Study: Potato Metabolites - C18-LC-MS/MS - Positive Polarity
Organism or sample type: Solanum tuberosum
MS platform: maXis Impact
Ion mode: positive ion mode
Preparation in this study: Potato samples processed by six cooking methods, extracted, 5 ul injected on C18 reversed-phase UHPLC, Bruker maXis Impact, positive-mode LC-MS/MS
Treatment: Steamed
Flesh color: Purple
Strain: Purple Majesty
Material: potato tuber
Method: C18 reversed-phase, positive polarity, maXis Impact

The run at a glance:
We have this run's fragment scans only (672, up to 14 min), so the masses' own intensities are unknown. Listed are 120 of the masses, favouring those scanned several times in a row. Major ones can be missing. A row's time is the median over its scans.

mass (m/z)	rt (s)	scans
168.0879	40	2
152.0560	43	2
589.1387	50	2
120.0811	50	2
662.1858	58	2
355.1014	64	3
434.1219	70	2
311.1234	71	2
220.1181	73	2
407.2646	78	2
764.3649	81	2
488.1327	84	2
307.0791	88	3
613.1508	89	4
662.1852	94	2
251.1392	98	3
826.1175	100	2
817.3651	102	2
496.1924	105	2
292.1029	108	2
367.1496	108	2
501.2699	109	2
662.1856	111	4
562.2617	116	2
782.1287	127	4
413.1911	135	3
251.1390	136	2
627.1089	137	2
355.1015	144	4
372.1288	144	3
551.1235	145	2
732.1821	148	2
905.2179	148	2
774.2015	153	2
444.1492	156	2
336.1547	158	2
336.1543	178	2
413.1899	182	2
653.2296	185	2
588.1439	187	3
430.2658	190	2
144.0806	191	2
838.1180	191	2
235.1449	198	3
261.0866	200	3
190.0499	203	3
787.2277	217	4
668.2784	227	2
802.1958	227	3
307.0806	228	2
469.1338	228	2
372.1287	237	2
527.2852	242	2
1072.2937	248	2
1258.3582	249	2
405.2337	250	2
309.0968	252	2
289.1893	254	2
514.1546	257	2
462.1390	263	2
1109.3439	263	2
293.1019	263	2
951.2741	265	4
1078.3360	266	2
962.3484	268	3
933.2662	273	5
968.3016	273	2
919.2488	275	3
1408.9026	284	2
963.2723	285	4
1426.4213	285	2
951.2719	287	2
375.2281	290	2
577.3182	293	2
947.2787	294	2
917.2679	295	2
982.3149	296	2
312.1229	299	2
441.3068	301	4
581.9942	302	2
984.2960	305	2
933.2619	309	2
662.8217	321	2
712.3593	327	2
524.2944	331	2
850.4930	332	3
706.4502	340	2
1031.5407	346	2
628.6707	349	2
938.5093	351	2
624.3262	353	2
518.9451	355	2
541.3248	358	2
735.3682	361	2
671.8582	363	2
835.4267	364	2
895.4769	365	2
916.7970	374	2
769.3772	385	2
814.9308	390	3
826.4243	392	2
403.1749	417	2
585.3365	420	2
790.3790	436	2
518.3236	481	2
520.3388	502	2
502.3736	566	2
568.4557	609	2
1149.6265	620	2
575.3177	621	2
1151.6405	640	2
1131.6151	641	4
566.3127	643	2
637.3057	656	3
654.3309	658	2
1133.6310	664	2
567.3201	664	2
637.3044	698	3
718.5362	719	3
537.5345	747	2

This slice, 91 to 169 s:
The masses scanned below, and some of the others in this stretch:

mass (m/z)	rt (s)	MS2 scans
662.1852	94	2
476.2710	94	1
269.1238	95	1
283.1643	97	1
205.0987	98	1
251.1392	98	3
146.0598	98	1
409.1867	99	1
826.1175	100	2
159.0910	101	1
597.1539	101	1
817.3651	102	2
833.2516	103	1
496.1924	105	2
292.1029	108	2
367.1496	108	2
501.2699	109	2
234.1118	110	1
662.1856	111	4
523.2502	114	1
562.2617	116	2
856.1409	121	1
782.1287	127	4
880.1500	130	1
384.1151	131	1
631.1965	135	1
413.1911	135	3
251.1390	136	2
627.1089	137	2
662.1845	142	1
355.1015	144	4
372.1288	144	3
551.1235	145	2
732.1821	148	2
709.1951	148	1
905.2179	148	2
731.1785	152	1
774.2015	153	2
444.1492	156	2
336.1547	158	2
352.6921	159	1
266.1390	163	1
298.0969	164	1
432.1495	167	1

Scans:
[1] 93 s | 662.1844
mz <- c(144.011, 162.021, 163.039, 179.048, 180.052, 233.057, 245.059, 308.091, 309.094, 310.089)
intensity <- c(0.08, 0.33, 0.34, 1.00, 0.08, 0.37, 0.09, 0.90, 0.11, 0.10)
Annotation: Ion formula C26H36N3O15S+; adduct and structure open. Likely class: Carboxylic acids and derivatives.
Assigned peaks: 144.011 C5H6NO2S+; 162.021 C5H8NO3S+; 163.039 C9H7O3+

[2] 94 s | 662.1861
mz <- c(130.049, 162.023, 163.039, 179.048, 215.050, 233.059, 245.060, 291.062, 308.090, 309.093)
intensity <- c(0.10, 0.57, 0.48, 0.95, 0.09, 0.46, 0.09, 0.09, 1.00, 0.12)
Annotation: Ion C26H36N3O15S+, likely [M+H]+ of C26H35N3O15S; structure open.
Assigned peaks: 130.049 C5H8NO3+; 162.023 C5H8NO3S+; 163.039 C9H7O3+

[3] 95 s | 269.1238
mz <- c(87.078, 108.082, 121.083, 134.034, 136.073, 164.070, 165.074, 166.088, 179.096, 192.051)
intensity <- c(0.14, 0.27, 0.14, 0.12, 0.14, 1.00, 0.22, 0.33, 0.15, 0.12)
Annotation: No formula scored well. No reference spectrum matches.

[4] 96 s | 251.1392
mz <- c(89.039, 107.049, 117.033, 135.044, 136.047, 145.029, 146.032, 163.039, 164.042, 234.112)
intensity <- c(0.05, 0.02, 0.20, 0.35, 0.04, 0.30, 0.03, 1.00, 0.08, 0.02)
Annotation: Likely Caffeoyl putrescin, NCCCCNC(=O)C=Cc1ccc(O)c(O)c1 (C13H18N2O3, [M+H]+). Likely class: Cinnamic acids and derivatives.
Chance of each structure for C13H18N2O3 [M+H]+: 0.88 Caffeoyl putrescin, NCCCCNC(=O)C=Cc1ccc(O)c(O)c1; 0.12 not listed
Assigned peaks: 89.039 C7H5+; 117.033 C8H5O+; 135.044 C8H7O2+; 163.039 C9H7O3+ caffeoyl acylium

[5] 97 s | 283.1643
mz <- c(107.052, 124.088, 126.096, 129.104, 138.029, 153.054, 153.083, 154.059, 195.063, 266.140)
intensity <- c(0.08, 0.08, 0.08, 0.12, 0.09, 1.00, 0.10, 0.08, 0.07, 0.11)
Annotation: Ion C14H23N2O4+, likely [M+H]+ of C14H22N2O4; structure open.
Assigned peaks: 153.054 C8H9O3+; 195.063 C10H11O4+

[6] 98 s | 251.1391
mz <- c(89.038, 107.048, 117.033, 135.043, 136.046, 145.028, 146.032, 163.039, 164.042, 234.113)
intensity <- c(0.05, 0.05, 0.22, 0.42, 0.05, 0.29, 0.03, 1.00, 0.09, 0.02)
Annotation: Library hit: Caffeoyl putrescin; C13H18N2O3; [M+H]+; NCCCCNC(=O)C=Cc1ccc(O)c(O)c1. Compound class: Phenylpropanoids and polyketides > Cinnamic acids and derivatives.
Assigned peaks: 117.033 C8H5O+; 135.043 C8H7O2+; 163.039 C9H7O3+ caffeoyl acylium

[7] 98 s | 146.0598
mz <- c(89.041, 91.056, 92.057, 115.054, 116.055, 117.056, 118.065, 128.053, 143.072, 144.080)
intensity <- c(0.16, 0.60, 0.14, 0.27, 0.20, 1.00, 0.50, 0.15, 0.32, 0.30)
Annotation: Ion formula C9H8NO+; adduct and structure open. Possibly formed in the source. Some main peaks are unassigned, so the spectrum may be mixed.

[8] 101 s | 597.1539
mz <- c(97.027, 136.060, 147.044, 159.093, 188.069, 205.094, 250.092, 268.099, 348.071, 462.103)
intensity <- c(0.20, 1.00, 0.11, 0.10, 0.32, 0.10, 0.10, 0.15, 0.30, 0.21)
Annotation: Ion C20H26N10O10P+, likely [M+H]+ of C20H25N10O10P; structure open.
Assigned peaks: 147.044 C9H7O2+

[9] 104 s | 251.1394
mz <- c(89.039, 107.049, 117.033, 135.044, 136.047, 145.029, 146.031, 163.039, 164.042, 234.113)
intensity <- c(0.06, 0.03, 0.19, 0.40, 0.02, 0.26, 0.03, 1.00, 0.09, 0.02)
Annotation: Likely Caffeoyl putrescin, NCCCCNC(=O)C=Cc1ccc(O)c(O)c1 (C13H18N2O3, [M+H]+).
Chance of each structure for C13H18N2O3 [M+H]+: 0.88 Caffeoyl putrescin, NCCCCNC(=O)C=Cc1ccc(O)c(O)c1; 0.12 not listed
Assigned peaks: 89.039 C7H5+; 117.033 C8H5O+; 135.044 C8H7O2+; 163.039 C9H7O3+ caffeoyl acylium

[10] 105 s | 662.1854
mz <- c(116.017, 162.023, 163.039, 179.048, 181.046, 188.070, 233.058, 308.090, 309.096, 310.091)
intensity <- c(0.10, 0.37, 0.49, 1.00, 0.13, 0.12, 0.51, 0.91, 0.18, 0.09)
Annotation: Ion C26H36N3O15S+, likely [M+H]+ of C26H35N3O15S; structure open. Likely class: Carboxylic acids and derivatives.
Assigned peaks: 116.017 C4H6NOS+; 162.023 C5H8NO3S+; 163.039 C9H7O3+; 181.046 C4H9N2O6+; 188.070 C11H10NO2+

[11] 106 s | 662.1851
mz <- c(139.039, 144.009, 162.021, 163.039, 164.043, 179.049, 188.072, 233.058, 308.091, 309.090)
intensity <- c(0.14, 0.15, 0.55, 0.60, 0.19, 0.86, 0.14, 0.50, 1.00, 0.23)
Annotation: Ion C26H36N3O15S+, likely [M+H]+ of C26H35N3O15S; structure open. Likely class: Carboxylic acids and derivatives.
Assigned peaks: 139.039 C7H7O3+; 162.021 C5H8NO3S+; 163.039 C9H7O3+; 188.072 C8H14NO2S+

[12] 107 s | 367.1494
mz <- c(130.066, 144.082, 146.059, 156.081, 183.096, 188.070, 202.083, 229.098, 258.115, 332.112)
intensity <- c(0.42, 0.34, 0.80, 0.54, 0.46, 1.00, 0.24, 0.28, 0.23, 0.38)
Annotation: Tentatively 1-beta-D-Glucopyranosyl-L-tryptophan, NC(Cc1cn(C2OC(CO)C(O)C(O)C2O)c2ccccc12)C(=O)O (C17H22N2O7, [M+H]+). Likely class: Nucleoside and nucleotide analogues.
Chance of each structure for C17H22N2O7 [M+H]+: 0.67 1-beta-D-Glucopyranosyl-L-tryptophan, NC(Cc1cn(C2OC(CO)C(O)C(O)C2O)c2ccccc12)C(=O)O; 0.09 Tryptophan 2-C-mannoside, NC(Cc1c(C2OC(CO)C(O)C(O)C2O)[nH]c2ccccc12)C(=O)O; 0.24 not listed
Assigned peaks: 130.066 C9H8N+; 146.059 C9H8NO+; 156.081 C11H10N+; 188.070 C11H10NO2+; 229.098 C13H13N2O2+; 332.112 C17H18NO6+

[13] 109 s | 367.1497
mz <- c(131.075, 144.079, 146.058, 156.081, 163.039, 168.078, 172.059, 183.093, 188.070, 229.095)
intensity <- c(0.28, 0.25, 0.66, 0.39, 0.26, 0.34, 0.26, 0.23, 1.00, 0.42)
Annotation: Tentatively 1-beta-D-Glucopyranosyl-L-tryptophan, NC(Cc1cn(C2OC(CO)C(O)C(O)C2O)c2ccccc12)C(=O)O (C17H22N2O7, [M+H]+).
Chance of each structure for C17H22N2O7 [M+H]+: 0.55 1-beta-D-Glucopyranosyl-L-tryptophan, NC(Cc1cn(C2OC(CO)C(O)C(O)C2O)c2ccccc12)C(=O)O; 0.06 NC(Cc1c[nH]c2ccccc12)C(=O)OC1C(O)OC(CO)C(O)C1O; 0.04 Tryptophan 2-C-mannoside, NC(Cc1c(C2OC(CO)C(O)C(O)C2O)[nH]c2ccccc12)C(=O)O; 0.03 O=CC(NC(Cc1c[nH]c2ccccc12)C(=O)O)C(O)C(O)C(O)CO (in silico); 0.32 not listed
Assigned peaks: 146.058 C9H8NO+; 156.081 C11H10N+; 163.039 C9H7O3+; 168.078 C9H12O3+•; 172.059 C7H10NO4+; 183.093 C12H11N2+; 188.070 C11H10NO2+; 229.095 C10H15NO5+•

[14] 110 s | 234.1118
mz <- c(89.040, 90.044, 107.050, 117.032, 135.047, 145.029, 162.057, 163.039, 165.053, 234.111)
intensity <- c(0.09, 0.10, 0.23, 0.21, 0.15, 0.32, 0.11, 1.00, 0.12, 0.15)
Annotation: Tentative composition C13H16NO3+. This ion alone may not settle the call.
Assigned peaks: 107.050 C7H7O+; 117.032 C8H5O+; 145.029 C9H5O2+; 163.039 C9H7O3+; 234.111 C13H16NO3+ precursor

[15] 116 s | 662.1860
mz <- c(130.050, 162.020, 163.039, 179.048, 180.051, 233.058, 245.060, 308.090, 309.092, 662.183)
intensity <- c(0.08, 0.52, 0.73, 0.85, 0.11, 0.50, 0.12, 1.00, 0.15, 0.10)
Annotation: Ion C26H36N3O15S+, likely [M+H]+ of C26H35N3O15S; structure open. Likely class: Carboxylic acids and derivatives.
Assigned peaks: 130.050 C5H8NO3+; 163.039 C9H7O3+; 662.183 C26H36N3O15S+ precursor

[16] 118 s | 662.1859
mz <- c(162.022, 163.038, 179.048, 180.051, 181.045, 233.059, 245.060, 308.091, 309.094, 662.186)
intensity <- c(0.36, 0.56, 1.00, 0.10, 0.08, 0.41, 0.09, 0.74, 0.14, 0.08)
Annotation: Ion C26H36N3O15S+, likely [M+H]+ of C26H35N3O15S; structure open. Likely class: Carboxylic acids and derivatives.
Assigned peaks: 162.022 C5H8NO3S+; 163.038 C9H7O3+; 181.045 C4H9N2O6+; 662.186 C26H36N3O15S+ precursor

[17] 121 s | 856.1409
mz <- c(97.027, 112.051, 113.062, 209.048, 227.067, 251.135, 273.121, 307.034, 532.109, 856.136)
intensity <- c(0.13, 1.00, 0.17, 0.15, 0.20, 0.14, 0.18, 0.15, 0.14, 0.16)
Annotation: Tentative composition C27H36N7O21P2+.
Chance of each structure for C27H35N7O21P2 [M+H]+: 0.32 Nc1ccn(C2OC(OP(=O)(O)OP(=O)(OCCC3OC(n4ccc(=O)[nH]c4=O)C(O)C3O)OCC3OC(n4ccc(=O)[nH]c4=O)C(O)C3O)C(O)C2O)c(=O)n1; 0.12 Nc1ccn(C2OC(COP(=O)(O)OC3C(CO)OC(n4ccc(=O)[nH]c4=O)C3O)C(OP(=O)(O)OCC3OC(n4ccc(=O)[nH]c4=O)C(O)C3O)C2O)c(=O)n1; 0.10 Nc1ccn(C2OC(COP(=O)(O)OC(C3OC(n4ccc(=O)[nH]c4=O)C(O)C3O)P(=O)(O)OCC3OC(n4ccc(=O)[nH]c4=O)C(O)C3O)C(O)C2O)c(=O)n1; 0.46 not listed
Assigned peaks: 97.027 C5H5O2+; 251.135 C8H19N4O5+; 856.136 C27H36N7O21P2+ precursor

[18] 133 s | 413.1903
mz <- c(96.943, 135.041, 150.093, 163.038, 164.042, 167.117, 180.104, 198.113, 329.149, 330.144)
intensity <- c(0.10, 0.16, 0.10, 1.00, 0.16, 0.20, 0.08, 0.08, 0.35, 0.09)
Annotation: Ion C19H29N2O8+, likely [M+H]+ of C19H28N2O8; structure open. A better scan would help confirm this.
Chance of each structure for C19H28N2O8 [M+H]+: 0.13 O=C(C=Cc1ccc(O)c(O)c1)NCCCCNCC(=O)C(O)C(O)C(O)CO (in silico); 0.87 not listed
Assigned peaks: 163.038 C9H7O3+; 167.117 C9H15N2O+; 198.113 C10H16NO3+; 329.149 C18H21N2O4+

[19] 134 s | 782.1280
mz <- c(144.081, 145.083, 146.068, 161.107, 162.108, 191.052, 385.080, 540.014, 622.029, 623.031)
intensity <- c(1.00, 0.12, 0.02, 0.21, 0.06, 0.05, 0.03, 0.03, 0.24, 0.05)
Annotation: Fragments with one fitting formula: 161.107 C10H13N2+, 144.081 C10H10N+. No formula scored well. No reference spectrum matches.

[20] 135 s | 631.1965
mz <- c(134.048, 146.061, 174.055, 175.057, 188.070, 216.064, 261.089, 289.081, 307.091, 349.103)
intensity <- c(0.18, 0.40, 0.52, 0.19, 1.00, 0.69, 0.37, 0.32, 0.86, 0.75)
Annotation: Ion C26H35N2O16+, likely [M+H]+ of C26H34N2O16; structure open.
Chance of each structure for C26H34N2O16 [M+H]+: 0.10 O=C(O)CC(NC(=O)CC1C(=O)N(C2OC(CO)C(OC3OC(CO)C(O)C(O)C3O)C(O)C2O)c2ccccc21)C(=O)O; 0.03 O=C(O)CC(NC(=O)Cc1cn(C2OC(CO)C(O)C(O)C2OC2OC(CO)C(O)C(O)C2O)c2cccc(O)c12)C(=O)O (in silico); 0.87 not listed
Assigned peaks: 146.061 C9H8NO+; 174.055 C10H8NO2+; 188.070 C11H10NO2+; 216.064 C12H10NO3+; 261.089 C18H13O2+; 289.081 C14H13N2O5+; 307.091 C14H15N2O6+; 349.103 C16H17N2O7+

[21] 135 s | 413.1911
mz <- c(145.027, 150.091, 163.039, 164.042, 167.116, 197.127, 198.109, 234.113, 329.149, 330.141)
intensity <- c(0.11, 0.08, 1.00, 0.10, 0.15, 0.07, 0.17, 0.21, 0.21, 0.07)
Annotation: Ion C19H29N2O8+, likely [M+H]+ of C19H28N2O8; structure open.
Chance of each structure for C19H28N2O8 [M+H]+: 0.17 O=C(C=Cc1ccc(O)c(O)c1)NCCCCNCC(=O)C(O)C(O)C(O)CO (in silico); 0.83 not listed
Assigned peaks: 145.027 C9H5O2+; 150.091 C9H12NO+; 163.039 C9H7O3+; 197.127 C10H17N2O2+; 234.113 C13H16NO3+; 329.149 C18H21N2O4+

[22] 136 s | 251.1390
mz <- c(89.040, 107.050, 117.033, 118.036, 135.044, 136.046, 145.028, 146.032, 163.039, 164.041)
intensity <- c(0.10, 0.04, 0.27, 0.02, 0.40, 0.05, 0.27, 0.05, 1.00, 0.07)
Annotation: Likely Caffeoyl putrescin, NCCCCNC(=O)C=Cc1ccc(O)c(O)c1 (C13H18N2O3, [M+H]+). Likely class: Cinnamic acids and derivatives.
Chance of each structure for C13H18N2O3 [M+H]+: 0.88 Caffeoyl putrescin, NCCCCNC(=O)C=Cc1ccc(O)c(O)c1; 0.12 not listed
Assigned peaks: 107.050 C7H7O+; 117.033 C8H5O+; 135.044 C8H7O2+; 163.039 C9H7O3+ caffeoyl acylium

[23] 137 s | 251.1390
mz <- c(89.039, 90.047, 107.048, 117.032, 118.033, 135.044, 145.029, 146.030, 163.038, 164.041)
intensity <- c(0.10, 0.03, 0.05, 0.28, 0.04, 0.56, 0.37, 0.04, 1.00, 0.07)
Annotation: Likely Caffeoyl putrescin, NCCCCNC(=O)C=Cc1ccc(O)c(O)c1 (C13H18N2O3, [M+H]+). Likely class: Cinnamic acids and derivatives.
Chance of each structure for C13H18N2O3 [M+H]+: 0.86 Caffeoyl putrescin, NCCCCNC(=O)C=Cc1ccc(O)c(O)c1; 0.14 not listed
Assigned peaks: 89.039 C7H5+; 107.048 C7H7O+; 117.032 C8H5O+; 135.044 C8H7O2+; 163.038 C9H7O3+ caffeoyl acylium

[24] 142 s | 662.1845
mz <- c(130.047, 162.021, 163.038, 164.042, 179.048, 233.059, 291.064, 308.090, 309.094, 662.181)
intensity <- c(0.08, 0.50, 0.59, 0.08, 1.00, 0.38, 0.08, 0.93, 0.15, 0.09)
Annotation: Ion formula C26H36N3O15S+; adduct and structure open. Likely class: Carboxylic acids and derivatives.
Assigned peaks: 162.021 C5H8NO3S+; 163.038 C9H7O3+; 662.181 C26H36N3O15S+ precursor

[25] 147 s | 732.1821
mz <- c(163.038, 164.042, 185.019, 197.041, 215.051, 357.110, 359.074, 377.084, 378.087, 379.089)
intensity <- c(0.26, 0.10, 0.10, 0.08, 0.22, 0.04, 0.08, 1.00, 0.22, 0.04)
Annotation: Ion formula C32H36NaO18+; adduct and structure open. What was isolated is the M+1 isotope of that ion.

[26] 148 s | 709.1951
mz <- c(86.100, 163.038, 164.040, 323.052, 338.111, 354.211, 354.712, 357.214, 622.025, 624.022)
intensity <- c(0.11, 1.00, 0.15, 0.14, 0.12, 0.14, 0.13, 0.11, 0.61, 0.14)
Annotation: Tentative composition C32H37O18+. A better scan would help confirm this. Some main peaks are unassigned, so the spectrum may be mixed.

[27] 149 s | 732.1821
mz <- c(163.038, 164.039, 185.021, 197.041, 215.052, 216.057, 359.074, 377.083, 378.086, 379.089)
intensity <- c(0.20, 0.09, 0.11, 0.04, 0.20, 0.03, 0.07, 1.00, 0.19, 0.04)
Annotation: Tentative composition C32H36NaO18+. What was isolated is the M+1 isotope of that ion.

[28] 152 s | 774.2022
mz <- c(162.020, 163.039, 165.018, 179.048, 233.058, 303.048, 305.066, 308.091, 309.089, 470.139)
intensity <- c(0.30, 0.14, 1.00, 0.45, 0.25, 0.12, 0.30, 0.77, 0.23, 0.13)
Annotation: Ion C31H40N3O18S+, likely [M+H]+ of C31H39N3O18S; structure open. Likely class: Carboxylic acids and derivatives.
Assigned peaks: 163.039 C9H7O3+; 165.018 C8H5O4+

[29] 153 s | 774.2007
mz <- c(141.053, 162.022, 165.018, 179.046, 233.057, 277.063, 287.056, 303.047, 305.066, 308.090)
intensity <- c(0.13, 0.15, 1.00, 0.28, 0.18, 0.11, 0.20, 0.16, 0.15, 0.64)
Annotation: Ion C31H40N3O18S+, likely [M+H]+ of C31H39N3O18S; structure open. Likely class: Carboxylic acids and derivatives.
Assigned peaks: 141.053 C7H9O3+; 162.022 C5H8NO3S+; 165.018 C8H5O4+; 179.046 C8H7N2O3+; 233.057 C8H13N2O4S+

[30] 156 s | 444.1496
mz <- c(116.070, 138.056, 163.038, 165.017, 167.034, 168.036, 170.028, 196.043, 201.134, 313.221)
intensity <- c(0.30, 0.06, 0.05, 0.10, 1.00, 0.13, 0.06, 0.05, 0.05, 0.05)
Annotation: Tentative composition C19H26NO11+.
Assigned peaks: 116.070 C5H10NO2+; 163.038 C9H7O3+; 165.017 C8H5O4+; 167.034 C8H7O4+; 170.028 C3H8NO7+

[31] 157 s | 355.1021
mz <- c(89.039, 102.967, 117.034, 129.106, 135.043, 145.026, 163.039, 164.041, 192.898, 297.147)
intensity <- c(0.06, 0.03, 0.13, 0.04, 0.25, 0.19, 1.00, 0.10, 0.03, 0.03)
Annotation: Ion C16H19O9+, likely [M+H]+ of C16H18O9; structure open.
Chance of each structure for C16H18O9 [M+H]+: 0.09 Cryptochlorogenic acid, O=C(C=Cc1ccc(O)c(O)c1)OC1C(O)CC(O)(C(=O)O)CC1O; 0.05 Chlorogenic Acid, O=C(C=Cc1ccc(O)c(O)c1)OC1CC(O)(C(=O)O)CC(O)C1O; 0.04 3-O-caffeoyl-2-(2-propyl)-2-hydroxybutanedioic acid, CC(C)C(O)(C(=O)O)C(OC(=O)C=Cc1ccc(O)c(O)c1)C(=O)O; 0.82 not listed
Assigned peaks: 89.039 C7H5+; 117.034 C8H5O+; 135.043 C8H7O2+; 163.039 C9H7O3+

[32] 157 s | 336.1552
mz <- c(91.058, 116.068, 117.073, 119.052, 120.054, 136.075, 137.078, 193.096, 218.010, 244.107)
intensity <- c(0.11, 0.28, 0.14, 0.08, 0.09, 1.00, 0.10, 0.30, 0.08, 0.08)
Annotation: Ion C16H22N3O5+, likely [M+H]+ of C16H21N3O5; structure open.
Chance of each structure for C16H21N3O5 [M+H]+: 0.22 Gly-Tyr-Pro, NCC(=O)NC(Cc1ccc(O)cc1)C(=O)N1CCCC1C(=O)O; 0.07 Tyr-Gly-Pro, NC(Cc1ccc(O)cc1)C(=O)NCC(=O)N1CCCC1C(=O)O; 0.04 NCC(=O)NC(Cc1cccc(O)c1)C(=O)N1CCCC1C(=O)O (in silico); 0.67 not listed
Assigned peaks: 120.054 C6H6N3+; 136.075 C8H10NO+; 193.096 C10H13N2O2+; 244.107 C13H14N3O2+

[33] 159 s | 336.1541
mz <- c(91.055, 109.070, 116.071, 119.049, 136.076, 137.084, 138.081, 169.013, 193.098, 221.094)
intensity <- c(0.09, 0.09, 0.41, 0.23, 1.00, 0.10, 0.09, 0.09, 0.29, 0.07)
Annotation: Tentative composition C16H22N3O5+.
Chance of each structure for C16H21N3O5 [M+H]+: 0.22 Gly-Tyr-Pro, NCC(=O)NC(Cc1ccc(O)cc1)C(=O)N1CCCC1C(=O)O; 0.06 Tyr-Gly-Pro, NC(Cc1ccc(O)cc1)C(=O)NCC(=O)N1CCCC1C(=O)O; 0.05 NCC(=O)NC(Cc1cccc(O)c1)C(=O)N1CCCC1C(=O)O (in silico); 0.67 not listed
Assigned peaks: 91.055 C7H7+; 116.071 C5H10NO2+; 119.049 C8H7O+; 136.076 C8H10NO+; 169.013 C7H5O5+; 193.098 C10H13N2O2+

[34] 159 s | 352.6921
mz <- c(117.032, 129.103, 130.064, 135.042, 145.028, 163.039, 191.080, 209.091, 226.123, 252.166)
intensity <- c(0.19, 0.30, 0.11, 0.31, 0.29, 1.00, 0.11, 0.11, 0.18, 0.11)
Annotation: Fragments with one fitting formula: 129.103 C6H13N2O+. No formula scored well. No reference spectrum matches.

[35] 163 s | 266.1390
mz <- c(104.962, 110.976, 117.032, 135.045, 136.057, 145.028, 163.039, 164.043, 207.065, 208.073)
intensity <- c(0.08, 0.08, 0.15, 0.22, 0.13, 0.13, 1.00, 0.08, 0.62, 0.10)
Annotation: Ion formula C14H20NO4+; adduct and structure open.
Assigned peaks: 145.028 C9H5O2+; 163.039 C9H7O3+; 207.065 C11H11O4+; 208.073 C11H12O4+•

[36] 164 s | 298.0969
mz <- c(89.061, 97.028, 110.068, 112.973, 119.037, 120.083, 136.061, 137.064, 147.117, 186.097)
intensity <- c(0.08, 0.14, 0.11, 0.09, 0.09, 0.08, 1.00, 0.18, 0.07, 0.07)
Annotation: Tentatively 5'-methylthioadenosine, CSCC1OC(n2cnc3c(N)ncnc32)C(O)C1O (C11H15N5O3S, [M+H]+). Likely class: 5'-deoxyribonucleosides.
Chance of each structure for C11H15N5O3S [M+H]+: 0.56 5'-methylthioadenosine, CSCC1OC(n2cnc3c(N)ncnc32)C(O)C1O; 0.12 CSC1C(O)C(CO)OC1n1cnc2c(N)ncnc21; 0.04 CC1(n2cnc3c(N)ncnc32)OC(CO)C(O)C1S; 0.28 not listed
Assigned peaks: 97.028 C5H5O2+; 136.061 C5H6N5+; 186.097 C6H12N5O2+

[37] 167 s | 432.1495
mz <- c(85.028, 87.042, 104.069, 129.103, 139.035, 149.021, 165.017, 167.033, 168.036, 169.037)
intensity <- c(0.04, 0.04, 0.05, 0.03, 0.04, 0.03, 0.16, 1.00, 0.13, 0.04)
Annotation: Tentative composition C18H26NO11+.
Assigned peaks: 165.017 C8H5O4+; 167.033 C8H7O4+

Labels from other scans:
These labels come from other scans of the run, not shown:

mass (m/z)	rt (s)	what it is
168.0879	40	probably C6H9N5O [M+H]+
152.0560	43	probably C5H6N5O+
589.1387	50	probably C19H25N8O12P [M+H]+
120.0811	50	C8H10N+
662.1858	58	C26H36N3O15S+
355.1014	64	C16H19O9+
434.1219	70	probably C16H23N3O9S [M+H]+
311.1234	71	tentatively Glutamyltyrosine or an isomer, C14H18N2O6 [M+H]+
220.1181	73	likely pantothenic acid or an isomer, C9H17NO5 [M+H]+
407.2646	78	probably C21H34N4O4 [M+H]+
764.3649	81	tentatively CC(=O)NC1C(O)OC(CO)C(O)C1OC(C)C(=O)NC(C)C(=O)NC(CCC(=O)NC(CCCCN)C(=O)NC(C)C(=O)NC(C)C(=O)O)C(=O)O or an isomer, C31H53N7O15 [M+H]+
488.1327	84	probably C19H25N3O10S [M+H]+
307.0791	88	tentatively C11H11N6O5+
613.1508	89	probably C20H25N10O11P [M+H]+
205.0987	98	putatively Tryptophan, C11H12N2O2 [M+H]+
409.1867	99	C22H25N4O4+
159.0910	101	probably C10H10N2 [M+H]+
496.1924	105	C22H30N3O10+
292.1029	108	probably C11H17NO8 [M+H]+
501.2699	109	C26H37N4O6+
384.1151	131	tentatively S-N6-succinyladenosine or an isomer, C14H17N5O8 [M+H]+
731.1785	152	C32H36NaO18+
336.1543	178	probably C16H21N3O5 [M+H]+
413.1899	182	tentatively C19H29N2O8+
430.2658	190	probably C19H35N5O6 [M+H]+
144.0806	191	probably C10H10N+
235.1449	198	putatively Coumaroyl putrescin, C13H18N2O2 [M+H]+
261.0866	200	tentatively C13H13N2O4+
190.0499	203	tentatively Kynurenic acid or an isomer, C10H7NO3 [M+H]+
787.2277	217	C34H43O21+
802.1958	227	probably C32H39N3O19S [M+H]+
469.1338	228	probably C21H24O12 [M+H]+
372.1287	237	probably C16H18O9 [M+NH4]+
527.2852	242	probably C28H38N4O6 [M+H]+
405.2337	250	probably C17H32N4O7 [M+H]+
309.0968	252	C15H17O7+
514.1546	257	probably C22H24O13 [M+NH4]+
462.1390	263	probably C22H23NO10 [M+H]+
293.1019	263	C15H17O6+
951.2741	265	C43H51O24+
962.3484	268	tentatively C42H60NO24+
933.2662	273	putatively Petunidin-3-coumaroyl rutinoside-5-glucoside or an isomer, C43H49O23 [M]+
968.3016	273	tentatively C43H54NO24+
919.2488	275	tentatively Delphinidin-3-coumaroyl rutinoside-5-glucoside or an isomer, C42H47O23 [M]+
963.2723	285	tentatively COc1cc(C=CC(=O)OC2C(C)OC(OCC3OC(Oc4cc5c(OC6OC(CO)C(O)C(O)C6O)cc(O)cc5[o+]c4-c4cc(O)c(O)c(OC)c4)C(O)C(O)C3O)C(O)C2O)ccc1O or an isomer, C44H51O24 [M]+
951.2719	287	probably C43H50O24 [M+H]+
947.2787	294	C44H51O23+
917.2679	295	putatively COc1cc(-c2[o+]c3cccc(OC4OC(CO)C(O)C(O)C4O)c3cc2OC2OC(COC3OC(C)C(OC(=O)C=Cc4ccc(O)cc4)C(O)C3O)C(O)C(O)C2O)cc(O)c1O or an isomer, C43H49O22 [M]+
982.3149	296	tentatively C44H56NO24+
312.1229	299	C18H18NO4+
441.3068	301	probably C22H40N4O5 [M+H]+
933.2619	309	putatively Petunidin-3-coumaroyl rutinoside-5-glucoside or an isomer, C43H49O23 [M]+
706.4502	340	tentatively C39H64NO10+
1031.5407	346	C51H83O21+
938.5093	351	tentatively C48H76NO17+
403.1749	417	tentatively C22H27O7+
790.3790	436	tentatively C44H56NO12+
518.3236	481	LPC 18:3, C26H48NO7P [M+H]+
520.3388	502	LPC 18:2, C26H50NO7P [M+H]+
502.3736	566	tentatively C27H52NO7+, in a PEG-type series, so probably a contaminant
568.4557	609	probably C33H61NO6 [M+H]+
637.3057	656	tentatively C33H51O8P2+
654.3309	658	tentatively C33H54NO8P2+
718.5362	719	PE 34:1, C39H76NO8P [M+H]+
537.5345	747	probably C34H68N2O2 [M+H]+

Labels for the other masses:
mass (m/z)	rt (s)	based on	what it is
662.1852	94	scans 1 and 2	probably C26H35N3O15S [M+H]+
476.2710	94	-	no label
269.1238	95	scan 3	no label
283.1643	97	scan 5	probably C14H22N2O4 [M+H]+
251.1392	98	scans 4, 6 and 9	likely Caffeoyl putrescin, C13H18N2O3 [M+H]+
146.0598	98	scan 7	probably C9H8NO+ (the spectrum may be mixed)
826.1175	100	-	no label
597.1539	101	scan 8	probably C20H25N10O10P [M+H]+
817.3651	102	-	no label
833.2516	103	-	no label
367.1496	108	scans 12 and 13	tentatively 1-beta-D-Glucopyranosyl-L-tryptophan, C17H22N2O7 [M+H]+
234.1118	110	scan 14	tentatively C13H16NO3+
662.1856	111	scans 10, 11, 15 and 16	probably C26H35N3O15S [M+H]+
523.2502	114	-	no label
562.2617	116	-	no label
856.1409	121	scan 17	tentatively C27H36N7O21P2+
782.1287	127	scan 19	no label
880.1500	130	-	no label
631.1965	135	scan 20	probably C26H34N2O16 [M+H]+
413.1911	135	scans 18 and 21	probably C19H28N2O8 [M+H]+
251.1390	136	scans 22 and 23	likely Caffeoyl putrescin, C13H18N2O3 [M+H]+
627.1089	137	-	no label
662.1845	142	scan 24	C26H36N3O15S+
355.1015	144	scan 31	probably C16H18O9 [M+H]+
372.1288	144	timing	probably [M+NH4]+ of the molecule that gives 355.1015 (C16H18O9)
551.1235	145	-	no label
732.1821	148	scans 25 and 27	perhaps an isotope peak of C32H36NaO18+
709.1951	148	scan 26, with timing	probably [2M+H]+ of the molecule that gives 355.1015 (C16H18O9)
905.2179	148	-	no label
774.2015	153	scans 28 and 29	probably C31H39N3O18S [M+H]+
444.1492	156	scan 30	tentatively C19H26NO11+
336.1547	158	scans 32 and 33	probably C16H21N3O5 [M+H]+
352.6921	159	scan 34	no label
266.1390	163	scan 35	C14H20NO4+
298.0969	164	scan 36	tentatively 5'-methylthioadenosine, C11H15N5O3S [M+H]+
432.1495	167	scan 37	tentatively C18H26NO11+
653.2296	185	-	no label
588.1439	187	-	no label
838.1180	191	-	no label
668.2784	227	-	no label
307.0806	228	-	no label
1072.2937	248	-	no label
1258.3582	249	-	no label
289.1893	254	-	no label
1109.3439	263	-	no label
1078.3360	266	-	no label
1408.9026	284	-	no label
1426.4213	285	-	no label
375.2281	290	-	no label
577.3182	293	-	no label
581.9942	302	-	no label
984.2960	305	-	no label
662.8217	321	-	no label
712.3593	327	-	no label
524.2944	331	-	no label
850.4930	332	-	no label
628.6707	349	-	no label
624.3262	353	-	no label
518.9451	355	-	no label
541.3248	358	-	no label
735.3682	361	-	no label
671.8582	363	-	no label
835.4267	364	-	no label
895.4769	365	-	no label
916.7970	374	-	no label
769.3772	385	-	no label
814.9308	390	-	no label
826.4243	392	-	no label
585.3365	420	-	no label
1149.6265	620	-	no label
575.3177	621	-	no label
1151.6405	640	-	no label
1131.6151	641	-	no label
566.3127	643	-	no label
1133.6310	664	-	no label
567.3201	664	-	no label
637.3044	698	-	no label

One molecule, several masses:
- At 144 s, 3 masses probably come from one molecule, C16H18O9: 355.1015 [M+H]+, 372.1288 [M+NH4]+ and 709.1951 [2M+H]+.